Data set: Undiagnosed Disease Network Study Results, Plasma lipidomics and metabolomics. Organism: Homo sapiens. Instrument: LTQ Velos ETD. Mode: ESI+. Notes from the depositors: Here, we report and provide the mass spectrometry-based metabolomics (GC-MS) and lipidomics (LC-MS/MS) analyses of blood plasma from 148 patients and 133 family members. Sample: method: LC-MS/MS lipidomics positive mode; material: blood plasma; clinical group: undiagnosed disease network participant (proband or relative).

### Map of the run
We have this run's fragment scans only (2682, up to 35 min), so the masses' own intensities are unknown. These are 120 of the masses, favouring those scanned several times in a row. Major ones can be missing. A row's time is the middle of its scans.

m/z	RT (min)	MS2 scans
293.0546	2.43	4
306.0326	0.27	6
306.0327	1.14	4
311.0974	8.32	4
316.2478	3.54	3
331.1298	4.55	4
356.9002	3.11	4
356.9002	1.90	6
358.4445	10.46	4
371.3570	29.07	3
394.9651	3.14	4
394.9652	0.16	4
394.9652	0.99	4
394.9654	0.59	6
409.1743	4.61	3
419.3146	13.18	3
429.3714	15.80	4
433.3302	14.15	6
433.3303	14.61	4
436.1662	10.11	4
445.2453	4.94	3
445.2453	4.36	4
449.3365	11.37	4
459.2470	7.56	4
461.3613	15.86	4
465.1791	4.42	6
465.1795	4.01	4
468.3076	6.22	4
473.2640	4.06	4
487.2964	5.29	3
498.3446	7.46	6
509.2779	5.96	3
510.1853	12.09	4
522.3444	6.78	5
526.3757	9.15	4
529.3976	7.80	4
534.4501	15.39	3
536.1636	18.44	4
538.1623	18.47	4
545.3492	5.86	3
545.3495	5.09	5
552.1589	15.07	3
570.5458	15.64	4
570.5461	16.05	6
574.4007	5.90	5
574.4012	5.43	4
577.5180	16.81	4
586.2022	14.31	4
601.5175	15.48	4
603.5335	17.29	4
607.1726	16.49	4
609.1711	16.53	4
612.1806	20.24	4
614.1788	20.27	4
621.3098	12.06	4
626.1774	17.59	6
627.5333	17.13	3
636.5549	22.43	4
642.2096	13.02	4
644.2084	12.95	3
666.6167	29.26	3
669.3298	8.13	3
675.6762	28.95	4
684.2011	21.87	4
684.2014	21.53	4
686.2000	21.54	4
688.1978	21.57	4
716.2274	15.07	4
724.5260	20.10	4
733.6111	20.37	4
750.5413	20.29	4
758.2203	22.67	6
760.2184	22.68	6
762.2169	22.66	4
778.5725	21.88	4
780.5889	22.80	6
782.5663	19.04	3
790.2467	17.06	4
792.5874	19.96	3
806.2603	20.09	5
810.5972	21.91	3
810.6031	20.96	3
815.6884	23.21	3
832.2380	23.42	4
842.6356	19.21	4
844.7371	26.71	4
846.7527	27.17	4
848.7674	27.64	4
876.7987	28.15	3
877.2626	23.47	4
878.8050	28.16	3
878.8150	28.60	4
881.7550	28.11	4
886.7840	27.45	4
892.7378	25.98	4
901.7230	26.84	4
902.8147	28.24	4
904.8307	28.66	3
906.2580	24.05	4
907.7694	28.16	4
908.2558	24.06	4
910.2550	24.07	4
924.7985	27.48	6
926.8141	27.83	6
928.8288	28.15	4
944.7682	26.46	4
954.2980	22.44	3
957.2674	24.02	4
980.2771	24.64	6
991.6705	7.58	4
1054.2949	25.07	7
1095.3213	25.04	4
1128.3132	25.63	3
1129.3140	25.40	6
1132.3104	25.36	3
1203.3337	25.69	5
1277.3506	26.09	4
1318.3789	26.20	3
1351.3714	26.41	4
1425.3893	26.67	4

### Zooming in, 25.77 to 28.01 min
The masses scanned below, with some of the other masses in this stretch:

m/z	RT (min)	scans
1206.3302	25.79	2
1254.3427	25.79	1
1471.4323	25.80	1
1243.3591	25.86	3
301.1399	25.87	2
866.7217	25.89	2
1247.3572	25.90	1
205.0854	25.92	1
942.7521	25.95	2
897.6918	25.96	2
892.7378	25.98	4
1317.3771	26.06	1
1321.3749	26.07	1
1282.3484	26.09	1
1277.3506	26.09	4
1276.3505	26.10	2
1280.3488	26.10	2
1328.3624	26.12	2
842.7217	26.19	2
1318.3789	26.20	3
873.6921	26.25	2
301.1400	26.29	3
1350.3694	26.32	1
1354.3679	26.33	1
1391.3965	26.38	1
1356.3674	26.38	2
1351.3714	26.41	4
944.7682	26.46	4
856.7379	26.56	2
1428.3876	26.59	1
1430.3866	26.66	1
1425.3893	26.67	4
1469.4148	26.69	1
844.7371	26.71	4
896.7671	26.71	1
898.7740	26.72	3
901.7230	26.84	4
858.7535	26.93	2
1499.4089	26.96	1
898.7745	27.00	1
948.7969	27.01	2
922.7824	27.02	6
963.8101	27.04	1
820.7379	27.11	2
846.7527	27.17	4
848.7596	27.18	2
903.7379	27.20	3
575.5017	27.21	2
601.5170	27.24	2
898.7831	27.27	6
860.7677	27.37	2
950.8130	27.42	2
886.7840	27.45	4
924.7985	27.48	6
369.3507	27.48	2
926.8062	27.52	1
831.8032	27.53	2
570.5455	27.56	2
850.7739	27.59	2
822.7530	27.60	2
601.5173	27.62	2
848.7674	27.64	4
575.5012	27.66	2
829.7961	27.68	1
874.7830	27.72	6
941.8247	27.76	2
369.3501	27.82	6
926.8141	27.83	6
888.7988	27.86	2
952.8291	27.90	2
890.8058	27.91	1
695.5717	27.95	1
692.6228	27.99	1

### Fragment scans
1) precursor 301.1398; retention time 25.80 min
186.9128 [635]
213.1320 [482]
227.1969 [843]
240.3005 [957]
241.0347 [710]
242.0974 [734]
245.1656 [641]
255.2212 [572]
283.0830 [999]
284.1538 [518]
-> Tentative composition C16H22NaO4+. A better scan would help confirm this. Much of the strong signal is not assigned to this ion.

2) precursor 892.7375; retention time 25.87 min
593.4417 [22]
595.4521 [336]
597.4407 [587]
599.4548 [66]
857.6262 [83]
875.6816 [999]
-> Tentative composition C57H98NO6+. Much of the strong signal is not assigned to this ion.

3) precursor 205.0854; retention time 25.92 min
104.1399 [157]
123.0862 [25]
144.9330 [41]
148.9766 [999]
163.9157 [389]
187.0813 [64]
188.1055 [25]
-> Tentative composition C12H13O3+. A better scan would help confirm this. Much of the strong signal is not assigned to this ion.

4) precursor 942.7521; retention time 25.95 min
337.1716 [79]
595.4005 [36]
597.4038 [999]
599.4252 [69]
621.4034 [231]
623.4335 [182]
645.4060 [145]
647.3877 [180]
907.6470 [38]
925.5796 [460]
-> Tentative composition C61H100NO6+. (p = 0.61).
Peak assignments:
621.4034: C38H55NO6+•
597.4038: C36H55NO6+•

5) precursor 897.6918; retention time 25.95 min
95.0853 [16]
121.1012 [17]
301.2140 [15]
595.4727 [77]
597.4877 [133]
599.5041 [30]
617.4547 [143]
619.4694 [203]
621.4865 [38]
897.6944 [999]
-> Likely formula C57H94O6 ([M+Na]+, ion C57H94NaO6+). (p = 0.95). Likely class: Glycerolipids.
Peak assignments:
897.6944: C57H94NaO6+ (precursor)
599.5041: C39H67O4+
597.4877: C39H65O4+
595.4727: C39H63O4+
301.2140: C18H30NaO2+
121.1012: C9H13+
95.0853: C7H11+

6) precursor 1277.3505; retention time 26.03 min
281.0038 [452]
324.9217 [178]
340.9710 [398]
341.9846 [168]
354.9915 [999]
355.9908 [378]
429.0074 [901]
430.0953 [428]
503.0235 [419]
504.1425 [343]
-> Likely siloxane background ion. A better scan would help confirm this. (p = 0.93)

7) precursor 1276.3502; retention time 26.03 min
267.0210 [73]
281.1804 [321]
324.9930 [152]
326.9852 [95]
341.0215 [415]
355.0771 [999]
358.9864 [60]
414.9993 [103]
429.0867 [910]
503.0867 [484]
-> Likely siloxane background ion. A better scan would help confirm this. (p = 0.93)

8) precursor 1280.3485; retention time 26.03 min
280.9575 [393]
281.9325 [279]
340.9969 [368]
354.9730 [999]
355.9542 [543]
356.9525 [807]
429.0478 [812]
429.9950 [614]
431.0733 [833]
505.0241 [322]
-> Likely siloxane background ion. A better scan would help confirm this. (p = 0.93)

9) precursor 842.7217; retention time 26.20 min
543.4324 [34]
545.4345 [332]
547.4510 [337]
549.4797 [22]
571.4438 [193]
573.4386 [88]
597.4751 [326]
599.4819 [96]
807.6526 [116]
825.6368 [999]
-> The ion is C53H96NO6+. A better scan would help confirm this. Much of the strong signal is not assigned to this ion.

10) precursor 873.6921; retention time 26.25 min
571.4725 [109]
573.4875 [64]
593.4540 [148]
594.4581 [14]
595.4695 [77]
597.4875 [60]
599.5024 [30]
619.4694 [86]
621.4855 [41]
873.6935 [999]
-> Likely formula C55H94O6 ([M+Na]+, ion C55H94NaO6+). (p = 0.98). Likely class: Glycerolipids.
Peak assignments:
873.6935: C55H94NaO6+ (precursor)
597.4875: C39H65O4+
573.4875: C37H65O4+
571.4725: C37H63O4+

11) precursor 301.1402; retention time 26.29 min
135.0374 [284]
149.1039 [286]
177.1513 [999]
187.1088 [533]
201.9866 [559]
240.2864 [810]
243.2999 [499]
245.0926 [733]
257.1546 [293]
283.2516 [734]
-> Tentative composition C16H22NaO4+. A better scan would help confirm this. Much of the strong signal is not assigned to this ion.

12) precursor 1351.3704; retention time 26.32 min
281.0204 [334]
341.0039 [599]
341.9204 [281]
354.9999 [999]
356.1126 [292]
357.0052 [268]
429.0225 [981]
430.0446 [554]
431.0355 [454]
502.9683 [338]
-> Likely siloxane background ion. A better scan would help confirm this. (p = 0.93)

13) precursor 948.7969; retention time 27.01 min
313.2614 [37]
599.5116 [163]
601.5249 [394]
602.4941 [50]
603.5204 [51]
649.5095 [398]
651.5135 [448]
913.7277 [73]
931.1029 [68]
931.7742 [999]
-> The ion is C61H106NO6+. (p = 0.96). Likely class: Glycerolipids.
Peak assignments:
931.7742: C61H103O6+ (NH3 lost)
602.4941: C41H64NO2+

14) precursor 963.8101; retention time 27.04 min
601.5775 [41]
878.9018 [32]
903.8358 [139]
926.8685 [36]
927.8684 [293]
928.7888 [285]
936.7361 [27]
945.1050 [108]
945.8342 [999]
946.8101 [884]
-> Tentative composition C61H107N2O6+. This ion alone may not settle the call. Much of the strong signal is not assigned to this ion.

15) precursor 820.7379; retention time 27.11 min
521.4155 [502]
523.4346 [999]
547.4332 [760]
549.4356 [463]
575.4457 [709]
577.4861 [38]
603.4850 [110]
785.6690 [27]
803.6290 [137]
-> The ion is C51H98NO6+. A better scan would help confirm this.

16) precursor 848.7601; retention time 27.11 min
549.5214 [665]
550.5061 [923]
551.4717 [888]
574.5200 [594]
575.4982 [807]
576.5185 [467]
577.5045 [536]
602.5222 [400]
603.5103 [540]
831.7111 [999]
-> Tentative composition C53H100NO6+. The selected precursor is its M+2 isotope peak.

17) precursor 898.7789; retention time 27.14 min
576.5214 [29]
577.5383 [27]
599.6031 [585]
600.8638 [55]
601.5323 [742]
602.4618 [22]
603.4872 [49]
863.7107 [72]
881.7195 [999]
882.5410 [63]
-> Tentative composition C57H102NO6+. The selected precursor is its M+2 isotope peak.

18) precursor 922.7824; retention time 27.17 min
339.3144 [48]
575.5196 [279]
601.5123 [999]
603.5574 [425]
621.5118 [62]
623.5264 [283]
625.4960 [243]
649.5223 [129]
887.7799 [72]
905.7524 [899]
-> The ion is C59H104NO6+.

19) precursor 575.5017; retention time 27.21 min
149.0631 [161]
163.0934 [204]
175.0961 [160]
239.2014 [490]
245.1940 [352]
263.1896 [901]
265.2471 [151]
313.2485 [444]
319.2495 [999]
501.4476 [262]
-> Tentative composition C37H67O4+. A better scan would help confirm this. Much of the strong signal is not assigned to this ion.

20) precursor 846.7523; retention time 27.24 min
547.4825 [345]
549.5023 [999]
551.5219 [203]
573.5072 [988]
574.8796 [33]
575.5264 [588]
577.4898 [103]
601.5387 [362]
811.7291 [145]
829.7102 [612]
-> Tentative composition C53H100NO6+.

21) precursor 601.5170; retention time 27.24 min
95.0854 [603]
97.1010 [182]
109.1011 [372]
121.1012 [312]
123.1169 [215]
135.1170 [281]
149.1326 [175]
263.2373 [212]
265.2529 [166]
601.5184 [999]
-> Tentative composition C39H69O4+. (p = 0.85).
Peak assignments:
601.5184: C39H69O4+ (precursor)
265.2529: C18H33O+
263.2373: C18H31O+
149.1326: C11H17+
135.1170: C10H15+
123.1169: C9H15+
121.1012: C9H13+
109.1011: C8H13+
97.1010: C7H13+
95.0854: C7H11+

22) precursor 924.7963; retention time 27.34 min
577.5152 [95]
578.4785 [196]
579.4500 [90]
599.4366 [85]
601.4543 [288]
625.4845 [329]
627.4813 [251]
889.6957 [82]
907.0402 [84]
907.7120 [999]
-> Tentative composition C59H106NO6+. A better scan would help confirm this. Much of the strong signal is not assigned to this ion.

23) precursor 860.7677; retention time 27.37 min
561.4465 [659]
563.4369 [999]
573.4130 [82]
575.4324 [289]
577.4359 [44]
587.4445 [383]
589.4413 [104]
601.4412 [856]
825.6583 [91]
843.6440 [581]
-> Tentative composition C54H102NO6+. Much of the strong signal is not assigned to this ion.

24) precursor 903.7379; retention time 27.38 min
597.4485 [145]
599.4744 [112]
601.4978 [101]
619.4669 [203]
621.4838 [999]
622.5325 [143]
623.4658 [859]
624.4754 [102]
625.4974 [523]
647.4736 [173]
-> Likely formula C57H100O6 ([M+Na]+, ion C57H100NaO6+). (p = 0.89). Likely class: Glycerolipids. A better scan would help confirm this.
Peak assignments:
624.4754: C40H64O5+•
622.5325: C42H70O3+•
621.4838: C39H66NaO4+
619.4669: C39H64NaO4+

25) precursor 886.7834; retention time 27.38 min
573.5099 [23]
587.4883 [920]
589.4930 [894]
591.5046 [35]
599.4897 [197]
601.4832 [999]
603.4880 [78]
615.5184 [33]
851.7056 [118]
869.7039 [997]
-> Tentative composition C56H104NO6+. (p = 0.78).
Peak assignments:
601.4832: C38H65O5+
599.4897: C38H65NO4+•
587.4883: C37H65NO4+•

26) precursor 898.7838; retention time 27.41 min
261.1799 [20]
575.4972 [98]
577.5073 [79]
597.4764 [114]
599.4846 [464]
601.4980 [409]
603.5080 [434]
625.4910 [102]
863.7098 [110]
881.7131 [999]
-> Comes out with scan 24, and together they fit one molecule, C57H100O6, as [M+Na]+ there and [M+NH4]+ here. So this ion is probably C57H104NO6+.

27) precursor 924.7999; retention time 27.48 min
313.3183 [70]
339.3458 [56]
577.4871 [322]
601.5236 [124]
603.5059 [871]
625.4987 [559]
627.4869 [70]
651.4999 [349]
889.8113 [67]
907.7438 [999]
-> The ion is C59H106NO6+. A better scan would help confirm this. Much of the strong signal is not assigned to this ion.

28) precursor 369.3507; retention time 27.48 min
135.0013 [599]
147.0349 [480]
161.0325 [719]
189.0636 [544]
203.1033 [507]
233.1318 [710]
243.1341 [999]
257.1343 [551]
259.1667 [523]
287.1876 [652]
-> The ion is C27H45+. A better scan would help confirm this. Much of the strong signal is not assigned to this ion.

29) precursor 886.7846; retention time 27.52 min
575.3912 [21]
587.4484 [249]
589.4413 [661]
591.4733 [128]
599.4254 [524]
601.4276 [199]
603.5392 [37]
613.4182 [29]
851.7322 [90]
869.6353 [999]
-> Tentative composition C56H104NO6+. Much of the strong signal is not assigned to this ion.

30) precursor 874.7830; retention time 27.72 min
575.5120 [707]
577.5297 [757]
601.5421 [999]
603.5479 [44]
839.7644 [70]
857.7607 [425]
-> The ion is C55H104NO6+. (p = 0.95). Likely class: Glycerolipids. A better scan would help confirm this.
Peak assignments:
857.7607: C55H101O6+ (NH3 lost)

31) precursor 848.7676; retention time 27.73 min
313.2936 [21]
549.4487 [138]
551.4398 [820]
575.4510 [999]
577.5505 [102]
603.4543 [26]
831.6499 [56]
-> The ion is C53H102NO6+. A better scan would help confirm this. Much of the strong signal is not assigned to this ion.

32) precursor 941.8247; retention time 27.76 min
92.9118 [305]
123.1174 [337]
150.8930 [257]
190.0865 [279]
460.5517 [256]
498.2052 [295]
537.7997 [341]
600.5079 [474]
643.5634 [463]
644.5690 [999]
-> Tentative composition C59H109N2O6+. This ion alone may not settle the call. (p = 0.77).
Peak assignments:
190.0865: C11H12NO2+
123.1174: C9H15+

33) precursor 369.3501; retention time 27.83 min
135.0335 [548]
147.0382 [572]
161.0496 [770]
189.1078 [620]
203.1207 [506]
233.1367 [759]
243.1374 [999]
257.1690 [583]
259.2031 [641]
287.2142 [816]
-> The ion is C27H45+. A better scan would help confirm this. Much of the strong signal is not assigned to this ion.

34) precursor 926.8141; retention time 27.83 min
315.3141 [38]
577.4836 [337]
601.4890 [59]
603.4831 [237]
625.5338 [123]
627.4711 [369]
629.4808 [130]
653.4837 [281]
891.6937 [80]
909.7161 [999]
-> The ion is C59H108NO6+. A better scan would help confirm this. Much of the strong signal is not assigned to this ion.

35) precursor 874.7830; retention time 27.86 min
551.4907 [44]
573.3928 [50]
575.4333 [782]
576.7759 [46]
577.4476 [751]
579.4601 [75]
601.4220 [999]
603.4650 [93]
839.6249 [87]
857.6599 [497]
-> The ion is C55H104NO6+. A better scan would help confirm this. Much of the strong signal is not assigned to this ion.

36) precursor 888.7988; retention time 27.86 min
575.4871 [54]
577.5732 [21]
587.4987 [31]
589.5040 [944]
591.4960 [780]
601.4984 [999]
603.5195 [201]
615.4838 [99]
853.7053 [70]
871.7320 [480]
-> Tentative composition C56H106NO6+. (p = 0.80). Likely class: Glycerolipids.
Peak assignments:
603.5195: C38H69NO4+•
591.4960: C37H67O5+
589.5040: C37H67NO4+•

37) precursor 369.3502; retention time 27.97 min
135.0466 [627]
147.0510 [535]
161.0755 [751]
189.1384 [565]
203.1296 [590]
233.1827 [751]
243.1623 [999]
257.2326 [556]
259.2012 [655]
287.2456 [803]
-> The ion is C27H45+. A better scan would help confirm this. Much of the strong signal is not assigned to this ion.

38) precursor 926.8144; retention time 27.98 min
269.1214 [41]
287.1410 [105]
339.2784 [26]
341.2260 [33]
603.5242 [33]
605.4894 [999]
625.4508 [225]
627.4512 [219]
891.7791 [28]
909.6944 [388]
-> Tentative composition C59H108NO6+. Much of the strong signal is not assigned to this ion.

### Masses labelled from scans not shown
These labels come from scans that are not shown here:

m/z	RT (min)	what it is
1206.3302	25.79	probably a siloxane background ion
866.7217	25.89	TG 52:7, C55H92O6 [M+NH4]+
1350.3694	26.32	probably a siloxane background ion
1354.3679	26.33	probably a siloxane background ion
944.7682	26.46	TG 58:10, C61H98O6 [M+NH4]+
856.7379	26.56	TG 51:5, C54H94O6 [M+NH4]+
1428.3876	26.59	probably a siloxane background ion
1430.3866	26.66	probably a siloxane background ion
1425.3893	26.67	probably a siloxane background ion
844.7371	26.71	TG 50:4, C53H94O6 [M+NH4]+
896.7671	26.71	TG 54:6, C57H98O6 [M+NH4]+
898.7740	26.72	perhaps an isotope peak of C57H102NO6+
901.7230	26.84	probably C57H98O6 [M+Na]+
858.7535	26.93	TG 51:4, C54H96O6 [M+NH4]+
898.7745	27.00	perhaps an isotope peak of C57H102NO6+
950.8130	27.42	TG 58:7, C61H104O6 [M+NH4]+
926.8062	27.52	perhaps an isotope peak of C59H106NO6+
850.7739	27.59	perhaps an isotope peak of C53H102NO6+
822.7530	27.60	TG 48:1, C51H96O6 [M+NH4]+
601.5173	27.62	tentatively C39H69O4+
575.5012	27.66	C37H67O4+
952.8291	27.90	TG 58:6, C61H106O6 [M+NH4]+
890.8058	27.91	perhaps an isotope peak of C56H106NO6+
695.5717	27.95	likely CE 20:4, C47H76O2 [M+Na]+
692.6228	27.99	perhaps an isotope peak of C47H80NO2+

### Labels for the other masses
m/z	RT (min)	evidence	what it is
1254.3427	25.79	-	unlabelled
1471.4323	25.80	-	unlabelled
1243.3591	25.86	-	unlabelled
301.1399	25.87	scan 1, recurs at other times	tentatively C16H22NaO4+ (the spectrum may be mixed) (perhaps background, or a peak's tail)
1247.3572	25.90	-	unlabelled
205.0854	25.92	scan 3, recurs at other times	tentatively C12H13O3+ (the spectrum may be mixed) (perhaps background, or a peak's tail)
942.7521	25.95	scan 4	tentatively C61H100NO6+
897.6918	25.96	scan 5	probably C57H94O6 [M+Na]+
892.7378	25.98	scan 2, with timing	probably [M+NH4]+ of the molecule that gives 897.6918 (C57H94O6)
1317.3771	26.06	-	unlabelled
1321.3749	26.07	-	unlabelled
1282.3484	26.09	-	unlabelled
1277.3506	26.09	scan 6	probably a siloxane background ion
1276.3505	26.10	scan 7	probably a siloxane background ion
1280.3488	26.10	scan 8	probably a siloxane background ion
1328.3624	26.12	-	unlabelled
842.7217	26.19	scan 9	probably C53H96NO6+ (the spectrum may be mixed)
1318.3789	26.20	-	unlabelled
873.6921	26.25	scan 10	probably C55H94O6 [M+Na]+
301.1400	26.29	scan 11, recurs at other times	tentatively C16H22NaO4+ (the spectrum may be mixed) (perhaps background, or a peak's tail)
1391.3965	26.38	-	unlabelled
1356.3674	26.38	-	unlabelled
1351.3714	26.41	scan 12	probably a siloxane background ion
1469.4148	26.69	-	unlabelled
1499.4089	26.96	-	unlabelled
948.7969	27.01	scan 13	C61H106NO6+
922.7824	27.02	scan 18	probably C59H104NO6+
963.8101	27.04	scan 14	tentatively C61H107N2O6+ (the spectrum may be mixed)
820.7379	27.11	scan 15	probably C51H98NO6+
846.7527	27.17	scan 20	tentatively C53H100NO6+
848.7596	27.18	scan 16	perhaps an isotope peak of C53H100NO6+
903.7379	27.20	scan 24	probably C57H100O6 [M+Na]+
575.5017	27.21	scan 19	tentatively C37H67O4+ (the spectrum may be mixed)
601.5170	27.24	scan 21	tentatively C39H69O4+
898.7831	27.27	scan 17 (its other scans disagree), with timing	probably [M+NH4]+ of the molecule that gives 903.7379 (C57H100O6)
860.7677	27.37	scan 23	tentatively C54H102NO6+ (the spectrum may be mixed)
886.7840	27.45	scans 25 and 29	tentatively C56H104NO6+
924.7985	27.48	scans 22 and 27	tentatively C59H106NO6+ (the spectrum may be mixed)
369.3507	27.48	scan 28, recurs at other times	probably C27H45+ (the spectrum may be mixed) (perhaps background, or a peak's tail)
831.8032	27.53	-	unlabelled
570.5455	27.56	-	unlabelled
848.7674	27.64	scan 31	probably C53H102NO6+ (the spectrum may be mixed)
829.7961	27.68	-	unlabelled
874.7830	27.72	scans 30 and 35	probably C55H104NO6+
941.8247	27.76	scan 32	tentatively C59H109N2O6+
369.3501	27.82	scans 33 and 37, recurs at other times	probably C27H45+ (the spectrum may be mixed) (perhaps background, or a peak's tail)
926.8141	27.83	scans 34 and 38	probably C59H108NO6+ (the spectrum may be mixed)
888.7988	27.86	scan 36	tentatively C56H106NO6+

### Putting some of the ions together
- At 25.96 min, 2 masses probably come from one molecule, C57H94O6: 897.6918 [M+Na]+ and 892.7378 [M+NH4]+.
- At 27.20 min, 2 masses probably come from one molecule, C57H100O6: 903.7379 [M+Na]+ and 898.7831 [M+NH4]+.